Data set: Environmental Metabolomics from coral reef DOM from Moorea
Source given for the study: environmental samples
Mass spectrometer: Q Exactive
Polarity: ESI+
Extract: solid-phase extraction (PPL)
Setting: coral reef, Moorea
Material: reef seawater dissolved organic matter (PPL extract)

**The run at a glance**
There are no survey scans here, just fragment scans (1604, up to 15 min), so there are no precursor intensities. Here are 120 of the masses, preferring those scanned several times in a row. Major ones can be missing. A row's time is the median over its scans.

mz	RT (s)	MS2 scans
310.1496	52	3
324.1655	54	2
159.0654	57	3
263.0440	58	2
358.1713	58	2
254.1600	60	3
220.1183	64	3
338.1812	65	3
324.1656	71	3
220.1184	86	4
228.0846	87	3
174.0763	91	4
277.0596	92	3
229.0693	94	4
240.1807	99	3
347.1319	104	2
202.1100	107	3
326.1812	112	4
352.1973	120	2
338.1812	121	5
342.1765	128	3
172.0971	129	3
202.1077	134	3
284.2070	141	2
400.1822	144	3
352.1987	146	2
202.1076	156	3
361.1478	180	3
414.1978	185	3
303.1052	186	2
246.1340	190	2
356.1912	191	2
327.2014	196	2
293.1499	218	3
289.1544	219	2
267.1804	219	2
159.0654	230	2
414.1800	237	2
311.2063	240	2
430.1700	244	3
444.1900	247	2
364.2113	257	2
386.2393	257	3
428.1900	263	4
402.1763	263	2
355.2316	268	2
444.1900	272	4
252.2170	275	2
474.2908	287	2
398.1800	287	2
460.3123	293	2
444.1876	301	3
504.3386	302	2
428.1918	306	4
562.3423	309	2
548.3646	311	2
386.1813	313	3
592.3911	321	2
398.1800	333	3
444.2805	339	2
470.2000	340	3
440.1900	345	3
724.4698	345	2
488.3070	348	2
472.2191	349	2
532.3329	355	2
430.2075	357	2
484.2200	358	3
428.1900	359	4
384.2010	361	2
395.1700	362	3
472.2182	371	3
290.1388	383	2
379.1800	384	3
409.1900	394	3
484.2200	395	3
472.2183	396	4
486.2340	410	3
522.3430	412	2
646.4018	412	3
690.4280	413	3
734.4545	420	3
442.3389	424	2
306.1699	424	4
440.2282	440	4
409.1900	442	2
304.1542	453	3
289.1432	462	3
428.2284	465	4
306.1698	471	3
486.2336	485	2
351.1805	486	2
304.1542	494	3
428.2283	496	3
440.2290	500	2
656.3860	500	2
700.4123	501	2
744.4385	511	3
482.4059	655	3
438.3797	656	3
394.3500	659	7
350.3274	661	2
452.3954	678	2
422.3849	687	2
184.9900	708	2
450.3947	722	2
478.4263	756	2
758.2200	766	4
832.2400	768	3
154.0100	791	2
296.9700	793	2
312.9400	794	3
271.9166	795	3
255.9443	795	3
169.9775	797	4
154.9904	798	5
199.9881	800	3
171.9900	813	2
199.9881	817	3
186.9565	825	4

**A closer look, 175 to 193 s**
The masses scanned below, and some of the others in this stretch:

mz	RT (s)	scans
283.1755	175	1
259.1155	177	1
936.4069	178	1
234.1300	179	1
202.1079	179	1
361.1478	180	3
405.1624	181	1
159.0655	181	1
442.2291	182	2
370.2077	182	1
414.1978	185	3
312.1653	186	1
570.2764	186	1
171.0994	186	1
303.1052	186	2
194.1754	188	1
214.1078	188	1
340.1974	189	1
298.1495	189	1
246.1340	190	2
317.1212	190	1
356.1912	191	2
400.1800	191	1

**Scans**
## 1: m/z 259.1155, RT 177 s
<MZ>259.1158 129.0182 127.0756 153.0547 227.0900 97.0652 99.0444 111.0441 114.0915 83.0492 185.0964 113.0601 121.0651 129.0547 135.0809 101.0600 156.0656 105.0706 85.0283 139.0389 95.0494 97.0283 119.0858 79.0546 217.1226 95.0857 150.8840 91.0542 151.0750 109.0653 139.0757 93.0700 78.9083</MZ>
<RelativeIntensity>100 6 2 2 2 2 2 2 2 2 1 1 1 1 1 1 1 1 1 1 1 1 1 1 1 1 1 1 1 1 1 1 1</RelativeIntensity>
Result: Losses from the precursor: CH4O to 227.0900. Fragments with one fitting formula: 135.0809 C9H11O+, 121.0651 C8H9O+, 119.0858 C9H11+, 114.0915 C6H12NO+, 109.0653 C7H9O+, 101.0600 C5H9O2+, 97.0652 C6H9O+, 95.0857 C7H11+, 95.0494 C6H7O+, 93.0700 C7H9+, 91.0542 C7H7+, 83.0492 C5H7O+, 79.0546 C6H7+. Possible markers: 91.0542 (benzyl or tropylium).

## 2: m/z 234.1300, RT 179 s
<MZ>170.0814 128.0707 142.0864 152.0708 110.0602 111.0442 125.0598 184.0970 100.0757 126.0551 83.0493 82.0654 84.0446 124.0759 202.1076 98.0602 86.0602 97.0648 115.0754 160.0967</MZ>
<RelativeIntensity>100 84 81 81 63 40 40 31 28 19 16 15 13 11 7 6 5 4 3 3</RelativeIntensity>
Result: Fragments with one fitting formula: 82.0654 C5H8N+.

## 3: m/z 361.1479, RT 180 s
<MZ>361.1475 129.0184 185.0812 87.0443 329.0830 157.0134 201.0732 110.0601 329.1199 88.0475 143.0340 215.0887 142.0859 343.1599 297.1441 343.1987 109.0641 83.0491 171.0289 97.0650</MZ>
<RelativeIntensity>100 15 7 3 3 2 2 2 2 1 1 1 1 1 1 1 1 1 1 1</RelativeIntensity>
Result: Best ion formula, uncertain: C14H26NaO9+. Another ion of the same compound would help confirm this. Confidence 0.71.
Assigned peaks: 87.0443 = C4H7O2+ | 129.0184 = C5H5O4+ | 143.0340 = C6H7O4+ | 157.0134 = C6H5O5+ | 185.0812 = C9H13O4+ | 201.0732 = C7H14NaO5+ (loss of C7H12O4) | 215.0887 = C8H16NaO5+ (loss of C6H10O4) | 361.1475 = C14H26NaO9+ precursor

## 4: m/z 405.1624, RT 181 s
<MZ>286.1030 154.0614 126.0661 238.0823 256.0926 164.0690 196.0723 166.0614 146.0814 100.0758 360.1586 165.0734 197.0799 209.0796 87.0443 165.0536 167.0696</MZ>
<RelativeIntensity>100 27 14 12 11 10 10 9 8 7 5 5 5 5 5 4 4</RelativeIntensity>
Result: Fragments with one fitting formula: 154.0614 C6H8N3O2+, 146.0814 C6H12NO3+, 126.0661 C5H8N3O+, 100.0758 C5H10NO+. Ranked ion formulas (unconfirmed): C15H25N4O9+, score 0.14.

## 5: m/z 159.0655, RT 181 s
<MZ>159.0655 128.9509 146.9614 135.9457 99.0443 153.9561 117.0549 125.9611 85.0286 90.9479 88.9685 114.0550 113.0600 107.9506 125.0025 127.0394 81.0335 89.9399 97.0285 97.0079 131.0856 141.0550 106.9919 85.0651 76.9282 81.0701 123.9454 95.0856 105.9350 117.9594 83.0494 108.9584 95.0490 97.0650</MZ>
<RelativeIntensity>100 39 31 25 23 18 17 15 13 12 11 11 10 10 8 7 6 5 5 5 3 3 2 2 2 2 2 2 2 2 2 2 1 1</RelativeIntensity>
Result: Ion formula C7H11O4+; adduct and structure open. Possibly formed in the source.

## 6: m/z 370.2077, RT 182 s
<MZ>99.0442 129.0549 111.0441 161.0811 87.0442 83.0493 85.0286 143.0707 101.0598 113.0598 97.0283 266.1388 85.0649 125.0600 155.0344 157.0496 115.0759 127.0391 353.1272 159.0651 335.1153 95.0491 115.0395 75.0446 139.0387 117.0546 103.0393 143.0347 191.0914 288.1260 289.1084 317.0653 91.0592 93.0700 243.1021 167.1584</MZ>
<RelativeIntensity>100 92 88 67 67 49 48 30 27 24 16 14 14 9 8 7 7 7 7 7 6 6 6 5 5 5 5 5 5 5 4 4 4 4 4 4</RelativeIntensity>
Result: Best ion formula, uncertain: C15H32NO9+. Another ion of the same compound would help confirm this. Confidence 0.85.
Assigned peaks: 75.0446 = C3H7O2+ | 83.0493 = C5H7O+ | 85.0286 = C4H5O2+ | 85.0649 = C5H9O+ | 87.0442 = C4H7O2+ | 93.0700 = C7H9+ | 95.0491 = C6H7O+ | 97.0283 = C5H5O2+ | 99.0442 = C5H7O2+ | 101.0598 = C5H9O2+ | 103.0393 = C4H7O3+ | 111.0441 = C6H7O2+ | 113.0598 = C6H9O2+ | 115.0395 = C5H7O3+ | 115.0759 = C6H11O2+ | 117.0546 = C5H9O3+ | 125.0600 = C7H9O2+ | 127.0391 = C6H7O3+ | 129.0549 = C6H9O3+ | 139.0387 = C7H7O3+ | 143.0347 = C6H7O4+ | 143.0707 = C7H11O3+ | 155.0344 = C7H7O4+ | 157.0496 = C7H9O4+ | 159.0651 = C7H11O4+ | 161.0811 = C7H13O4+ | 191.0914 = C8H15O5+ (loss of C7H17NO4) | 266.1388 = C14H20NO4+

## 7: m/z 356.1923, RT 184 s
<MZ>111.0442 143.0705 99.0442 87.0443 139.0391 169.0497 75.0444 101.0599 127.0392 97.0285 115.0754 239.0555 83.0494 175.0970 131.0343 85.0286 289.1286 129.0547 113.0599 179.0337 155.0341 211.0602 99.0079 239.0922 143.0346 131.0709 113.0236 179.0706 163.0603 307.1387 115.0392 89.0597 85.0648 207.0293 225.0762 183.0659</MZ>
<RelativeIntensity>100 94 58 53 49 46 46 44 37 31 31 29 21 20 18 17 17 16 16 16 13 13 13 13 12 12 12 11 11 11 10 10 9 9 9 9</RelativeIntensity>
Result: C14H30NO9+; most likely C14H26O9 as [M+NH4]+. No structure assigned. Confidence 0.95. Likely class: Organooxygen compounds.
Assigned peaks: 75.0444 = C3H7O2+ | 83.0494 = C5H7O+ | 85.0286 = C4H5O2+ | 85.0648 = C5H9O+ | 87.0443 = C4H7O2+ | 89.0597 = C4H9O2+ | 97.0285 = C5H5O2+ | 99.0079 = C4H3O3+ | 99.0442 = C5H7O2+ | 101.0599 = C5H9O2+ | 111.0442 = C6H7O2+ | 113.0236 = C5H5O3+ | 113.0599 = C6H9O2+ | 115.0392 = C5H7O3+ | 115.0754 = C6H11O2+ | 127.0392 = C6H7O3+ | 129.0547 = C6H9O3+ | 131.0343 = C5H7O4+ | 131.0709 = C6H11O3+ | 139.0391 = C7H7O3+ | 143.0346 = C6H7O4+ | 143.0705 = C7H11O3+ | 155.0341 = C7H7O4+ | 163.0603 = C6H11O5+ (loss of C8H19NO4) | 169.0497 = C8H9O4+ | 175.0970 = C8H15O4+ (loss of C6H15NO5) | 179.0337 = C9H7O4+ | 179.0706 = C10H11O3+ | 183.0659 = C9H11O4+ | 225.0762 = C11H13O5+ | 239.0922 = C12H15O5+ | 289.1286 = C13H21O7+ | 307.1387 = C13H23O8+

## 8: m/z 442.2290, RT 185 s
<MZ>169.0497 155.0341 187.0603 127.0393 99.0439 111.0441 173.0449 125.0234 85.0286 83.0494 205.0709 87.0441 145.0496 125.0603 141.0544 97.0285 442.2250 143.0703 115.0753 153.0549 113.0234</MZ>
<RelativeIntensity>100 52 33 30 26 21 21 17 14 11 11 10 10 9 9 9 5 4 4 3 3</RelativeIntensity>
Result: C18H36NO11+; most likely C18H32O11 as [M+NH4]+. No structure assigned. Confidence 0.87.
Assigned peaks: 83.0494 = C5H7O+ | 85.0286 = C4H5O2+ | 87.0441 = C4H7O2+ | 97.0285 = C5H5O2+ | 99.0439 = C5H7O2+ | 111.0441 = C6H7O2+ | 115.0753 = C6H11O2+ | 125.0234 = C6H5O3+ | 125.0603 = C7H9O2+ | 127.0393 = C6H7O3+ | 141.0544 = C7H9O3+ | 143.0703 = C7H11O3+ | 145.0496 = C6H9O4+ | 155.0341 = C7H7O4+ | 169.0497 = C8H9O4+ | 173.0449 = C7H9O5+ | 187.0603 = C8H11O5+ | 205.0709 = C8H13O6+ | 442.2250 = C18H36NO11+ precursor

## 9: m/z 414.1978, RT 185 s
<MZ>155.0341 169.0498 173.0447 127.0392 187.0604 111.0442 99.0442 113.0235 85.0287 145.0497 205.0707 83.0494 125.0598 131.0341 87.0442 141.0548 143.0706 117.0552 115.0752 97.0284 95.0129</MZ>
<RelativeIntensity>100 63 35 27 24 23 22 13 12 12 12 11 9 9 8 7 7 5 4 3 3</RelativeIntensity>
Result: C16H32NO11+; most likely C16H28O11 as [M+NH4]+. No structure assigned. Confidence 0.92. Likely class: Organooxygen compounds.
Assigned peaks: 83.0494 = C5H7O+ | 85.0287 = C4H5O2+ | 87.0442 = C4H7O2+ | 99.0442 = C5H7O2+ | 111.0442 = C6H7O2+ | 113.0235 = C5H5O3+ | 115.0752 = C6H11O2+ | 117.0552 = C5H9O3+ | 125.0598 = C7H9O2+ | 127.0392 = C6H7O3+ | 131.0341 = C5H7O4+ | 141.0548 = C7H9O3+ | 143.0706 = C7H11O3+ | 145.0497 = C6H9O4+ | 155.0341 = C7H7O4+ | 169.0498 = C8H9O4+ | 173.0447 = C7H9O5+ | 187.0604 = C8H11O5+ | 205.0707 = C8H13O6+

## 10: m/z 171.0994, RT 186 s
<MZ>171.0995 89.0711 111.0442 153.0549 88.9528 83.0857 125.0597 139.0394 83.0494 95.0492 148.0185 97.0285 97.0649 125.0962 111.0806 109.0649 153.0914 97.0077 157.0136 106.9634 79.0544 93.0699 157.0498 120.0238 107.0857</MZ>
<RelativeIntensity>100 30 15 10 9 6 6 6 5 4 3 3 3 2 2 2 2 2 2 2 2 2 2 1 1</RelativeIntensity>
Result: Ion formula C7H16NaO3+; adduct and structure open. Another ion of the same compound would help confirm this.

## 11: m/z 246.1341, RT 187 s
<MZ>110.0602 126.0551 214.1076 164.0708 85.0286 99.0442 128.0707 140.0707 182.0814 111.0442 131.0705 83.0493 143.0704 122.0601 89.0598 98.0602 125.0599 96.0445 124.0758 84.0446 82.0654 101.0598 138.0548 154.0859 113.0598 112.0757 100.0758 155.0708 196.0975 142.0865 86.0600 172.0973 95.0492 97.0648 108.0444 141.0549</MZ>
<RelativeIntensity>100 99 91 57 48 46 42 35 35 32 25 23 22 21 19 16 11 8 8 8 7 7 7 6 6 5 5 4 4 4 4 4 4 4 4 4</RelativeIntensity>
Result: C11H20NO5+; most likely C11H19NO5 as [M+H]+. No structure assigned. Confidence 0.83.
Assigned peaks: 82.0654 = C5H8N+ (loss of C6H12O5) | 83.0493 = C5H7O+ (loss of C6H13NO4) | 84.0446 = C4H6NO+ (loss of C7H14O4) | 85.0286 = C4H5O2+ (loss of C7H15NO3) | 89.0598 = C4H9O2+ (loss of C7H11NO3) | 96.0445 = C5H6NO+ (loss of C6H14O4) | 98.0602 = C5H8NO+ (loss of C6H12O4) | 99.0442 = C5H7O2+ (loss of C6H13NO3) | 100.0758 = C5H10NO+ (loss of C6H10O4) | 101.0598 = C5H9O2+ (loss of C6H11NO3) | 110.0602 = C6H8NO+ (loss of C5H12O4) | 111.0442 = C6H7O2+ (loss of C5H13NO3) | 112.0757 = C6H10NO+ (loss of C5H10O4) | 113.0598 = C6H9O2+ (loss of C5H11NO3) | 122.0601 = C7H8NO+ | 124.0758 = C7H10NO+ (loss of C4H10O4) | 125.0599 = C7H9O2+ (loss of C4H11NO3) | 126.0551 = C6H8NO2+ (loss of C5H12O3) | 128.0707 = C6H10NO2+ (loss of C5H10O3) | 131.0705 = C6H11O3+ (loss of C5H9NO2) | 140.0707 = C7H10NO2+ (loss of C4H10O3) | 142.0865 = C7H12NO2+ (loss of C4H8O3) | 143.0704 = C7H11O3+ (loss of C4H9NO2) | 154.0859 = C8H12NO2+ (loss of C3H8O3) | 155.0708 = C8H11O3+ (loss of C3H9NO2) | 164.0708 = C9H10NO2+ | 182.0814 = C9H12NO3+ | 196.0975 = C10H14NO3+ | 214.1076 = C10H16NO4+ (loss of CH4O)

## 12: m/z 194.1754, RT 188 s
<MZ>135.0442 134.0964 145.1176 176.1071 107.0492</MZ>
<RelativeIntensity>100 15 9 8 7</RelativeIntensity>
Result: No annotation.

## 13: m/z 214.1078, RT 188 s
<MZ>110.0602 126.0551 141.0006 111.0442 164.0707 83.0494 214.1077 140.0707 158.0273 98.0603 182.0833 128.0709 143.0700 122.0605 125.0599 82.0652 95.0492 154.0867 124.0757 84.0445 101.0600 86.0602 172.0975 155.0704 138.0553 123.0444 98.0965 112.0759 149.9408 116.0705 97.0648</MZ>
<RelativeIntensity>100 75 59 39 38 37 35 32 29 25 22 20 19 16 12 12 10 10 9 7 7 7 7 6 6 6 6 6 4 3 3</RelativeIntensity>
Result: Ion formula C10H16NO4+; adduct and structure open. Confidence 0.91.
Assigned peaks: 82.0652 = C5H8N+ (loss of C5H8O4) | 83.0494 = C5H7O+ (loss of C5H9NO3) | 84.0445 = C4H6NO+ (loss of C6H10O3) | 86.0602 = C4H8NO+ (loss of C6H8O3) | 95.0492 = C6H7O+ (loss of C4H9NO3) | 98.0603 = C5H8NO+ (loss of C5H8O3) | 98.0965 = C6H12N+ (loss of C4H4O4) | 101.0600 = C5H9O2+ (loss of C5H7NO2) | 110.0602 = C6H8NO+ (loss of C4H8O3) | 111.0442 = C6H7O2+ (loss of C4H9NO2) | 112.0759 = C6H10NO+ (loss of C4H6O3) | 122.0605 = C7H8NO+ (loss of C3H8O3) | 123.0444 = C7H7O2+ (loss of C3H9NO2) | 124.0757 = C7H10NO+ (loss of C3H6O3) | 125.0599 = C7H9O2+ (loss of C3H7NO2) | 126.0551 = C6H8NO2+ (loss of C4H8O2) | 128.0709 = C6H10NO2+ (loss of C4H6O2) | 138.0553 = C7H8NO2+ (loss of C3H8O2) | 140.0707 = C7H10NO2+ (loss of C3H6O2) | 143.0700 = C7H11O3+ (loss of C3H5NO) | 154.0867 = C8H12NO2+ (loss of C2H4O2) | 155.0704 = C8H11O3+ (loss of C2H5NO) | 164.0707 = C9H10NO2+ | 172.0975 = C8H14NO3+ (loss of C2H2O) | 214.1077 = C10H16NO4+ precursor

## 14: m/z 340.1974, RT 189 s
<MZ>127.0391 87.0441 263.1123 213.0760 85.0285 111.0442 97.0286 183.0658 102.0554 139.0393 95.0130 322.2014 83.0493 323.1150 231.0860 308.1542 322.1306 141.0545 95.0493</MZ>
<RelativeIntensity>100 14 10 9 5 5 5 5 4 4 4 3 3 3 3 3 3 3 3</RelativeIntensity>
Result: C14H30NO8+; most likely C14H26O8 as [M+NH4]+. No structure assigned. Confidence 0.87.
Assigned peaks: 85.0285 = C4H5O2+ | 87.0441 = C4H7O2+ | 95.0130 = C5H3O2+ | 97.0286 = C5H5O2+ | 111.0442 = C6H7O2+ | 127.0391 = C6H7O3+ | 139.0393 = C7H7O3+ | 183.0658 = C9H11O4+ | 263.1123 = C11H19O7+

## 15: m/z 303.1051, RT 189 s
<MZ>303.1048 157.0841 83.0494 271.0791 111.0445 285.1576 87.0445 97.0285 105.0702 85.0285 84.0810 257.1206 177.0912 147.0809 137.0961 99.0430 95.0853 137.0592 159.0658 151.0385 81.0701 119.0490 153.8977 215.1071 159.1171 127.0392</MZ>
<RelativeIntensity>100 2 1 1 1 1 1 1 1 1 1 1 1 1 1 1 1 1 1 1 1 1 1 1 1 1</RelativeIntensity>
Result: Losses from the precursor: CH4O to 271.0791. Fragments with one fitting formula: 159.1171 C12H15+, 159.0658 C7H11O4+, 137.0961 C9H13O+, 127.0392 C6H7O3+, 119.0490 C8H7O+, 111.0445 C6H7O2+, 105.0702 C8H9+, 97.0285 C5H5O2+, 95.0853 C7H11+, 87.0445 C4H7O2+, 85.0285 C4H5O2+, 84.0810 C5H10N+, 83.0494 C5H7O+, 81.0701 C6H9+. Possible markers: 84.0810 (lysine or pipecolate immonium).

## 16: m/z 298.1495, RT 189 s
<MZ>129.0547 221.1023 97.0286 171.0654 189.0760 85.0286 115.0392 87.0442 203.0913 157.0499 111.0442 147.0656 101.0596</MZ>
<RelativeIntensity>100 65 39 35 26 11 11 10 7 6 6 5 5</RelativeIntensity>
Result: C11H24NO8+; most likely C11H20O8 as [M+NH4]+. No structure assigned. Confidence 0.99.
Assigned peaks: 85.0286 = C4H5O2+ | 87.0442 = C4H7O2+ | 97.0286 = C5H5O2+ | 101.0596 = C5H9O2+ (loss of C6H15NO6) | 111.0442 = C6H7O2+ | 115.0392 = C5H7O3+ | 129.0547 = C6H9O3+ | 147.0656 = C6H11O4+ (loss of C5H13NO4) | 157.0499 = C7H9O4+ | 171.0654 = C8H11O4+ | 189.0760 = C8H13O5+ | 203.0913 = C9H15O5+ | 221.1023 = C9H17O6+ (loss of C2H7NO2)

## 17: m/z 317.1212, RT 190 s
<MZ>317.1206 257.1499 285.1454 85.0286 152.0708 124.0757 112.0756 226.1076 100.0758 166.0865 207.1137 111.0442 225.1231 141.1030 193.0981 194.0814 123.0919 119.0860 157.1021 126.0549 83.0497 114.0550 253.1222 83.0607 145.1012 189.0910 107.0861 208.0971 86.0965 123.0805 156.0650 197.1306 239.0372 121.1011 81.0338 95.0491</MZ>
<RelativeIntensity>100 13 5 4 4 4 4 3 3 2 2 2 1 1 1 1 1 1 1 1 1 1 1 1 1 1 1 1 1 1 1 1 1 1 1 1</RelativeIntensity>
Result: Best ion formula, uncertain: C12H22NaO8+. Another ion of the same compound would help confirm this.

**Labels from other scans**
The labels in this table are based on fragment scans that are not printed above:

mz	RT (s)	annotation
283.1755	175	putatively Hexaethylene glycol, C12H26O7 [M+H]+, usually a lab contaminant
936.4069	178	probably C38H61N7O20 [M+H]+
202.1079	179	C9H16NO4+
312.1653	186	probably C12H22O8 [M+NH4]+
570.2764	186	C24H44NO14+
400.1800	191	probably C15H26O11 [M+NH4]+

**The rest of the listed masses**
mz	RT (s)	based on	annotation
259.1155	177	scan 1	not assigned
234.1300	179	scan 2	not assigned
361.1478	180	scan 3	tentatively C14H26NaO9+
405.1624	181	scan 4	not assigned
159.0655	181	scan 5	probably C7H11O4+
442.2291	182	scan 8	probably C18H32O11 [M+NH4]+
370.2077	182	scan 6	tentatively C15H32NO9+
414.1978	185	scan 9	probably C16H28O11 [M+NH4]+
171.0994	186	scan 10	probably C7H16NaO3+
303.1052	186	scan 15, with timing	probably [M+Na]+ of the molecule that gives 298.1495 (C11H20O8)
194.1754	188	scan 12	not assigned
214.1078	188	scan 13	C10H16NO4+
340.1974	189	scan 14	probably C14H26O8 [M+NH4]+
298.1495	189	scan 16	probably C11H20O8 [M+NH4]+
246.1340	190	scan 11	probably C11H19NO5 [M+H]+
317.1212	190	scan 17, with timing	probably [M+Na]+ of the molecule that gives 312.1653 (C12H22O8)
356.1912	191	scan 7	probably C14H26O9 [M+NH4]+

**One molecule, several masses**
- At 186 s, 2 masses probably come from one molecule, C12H22O8: 312.1653 [M+NH4]+ and 317.1212 [M+Na]+.
- At 189 s, 2 masses probably come from one molecule, C11H20O8: 298.1495 [M+NH4]+ and 303.1052 [M+Na]+.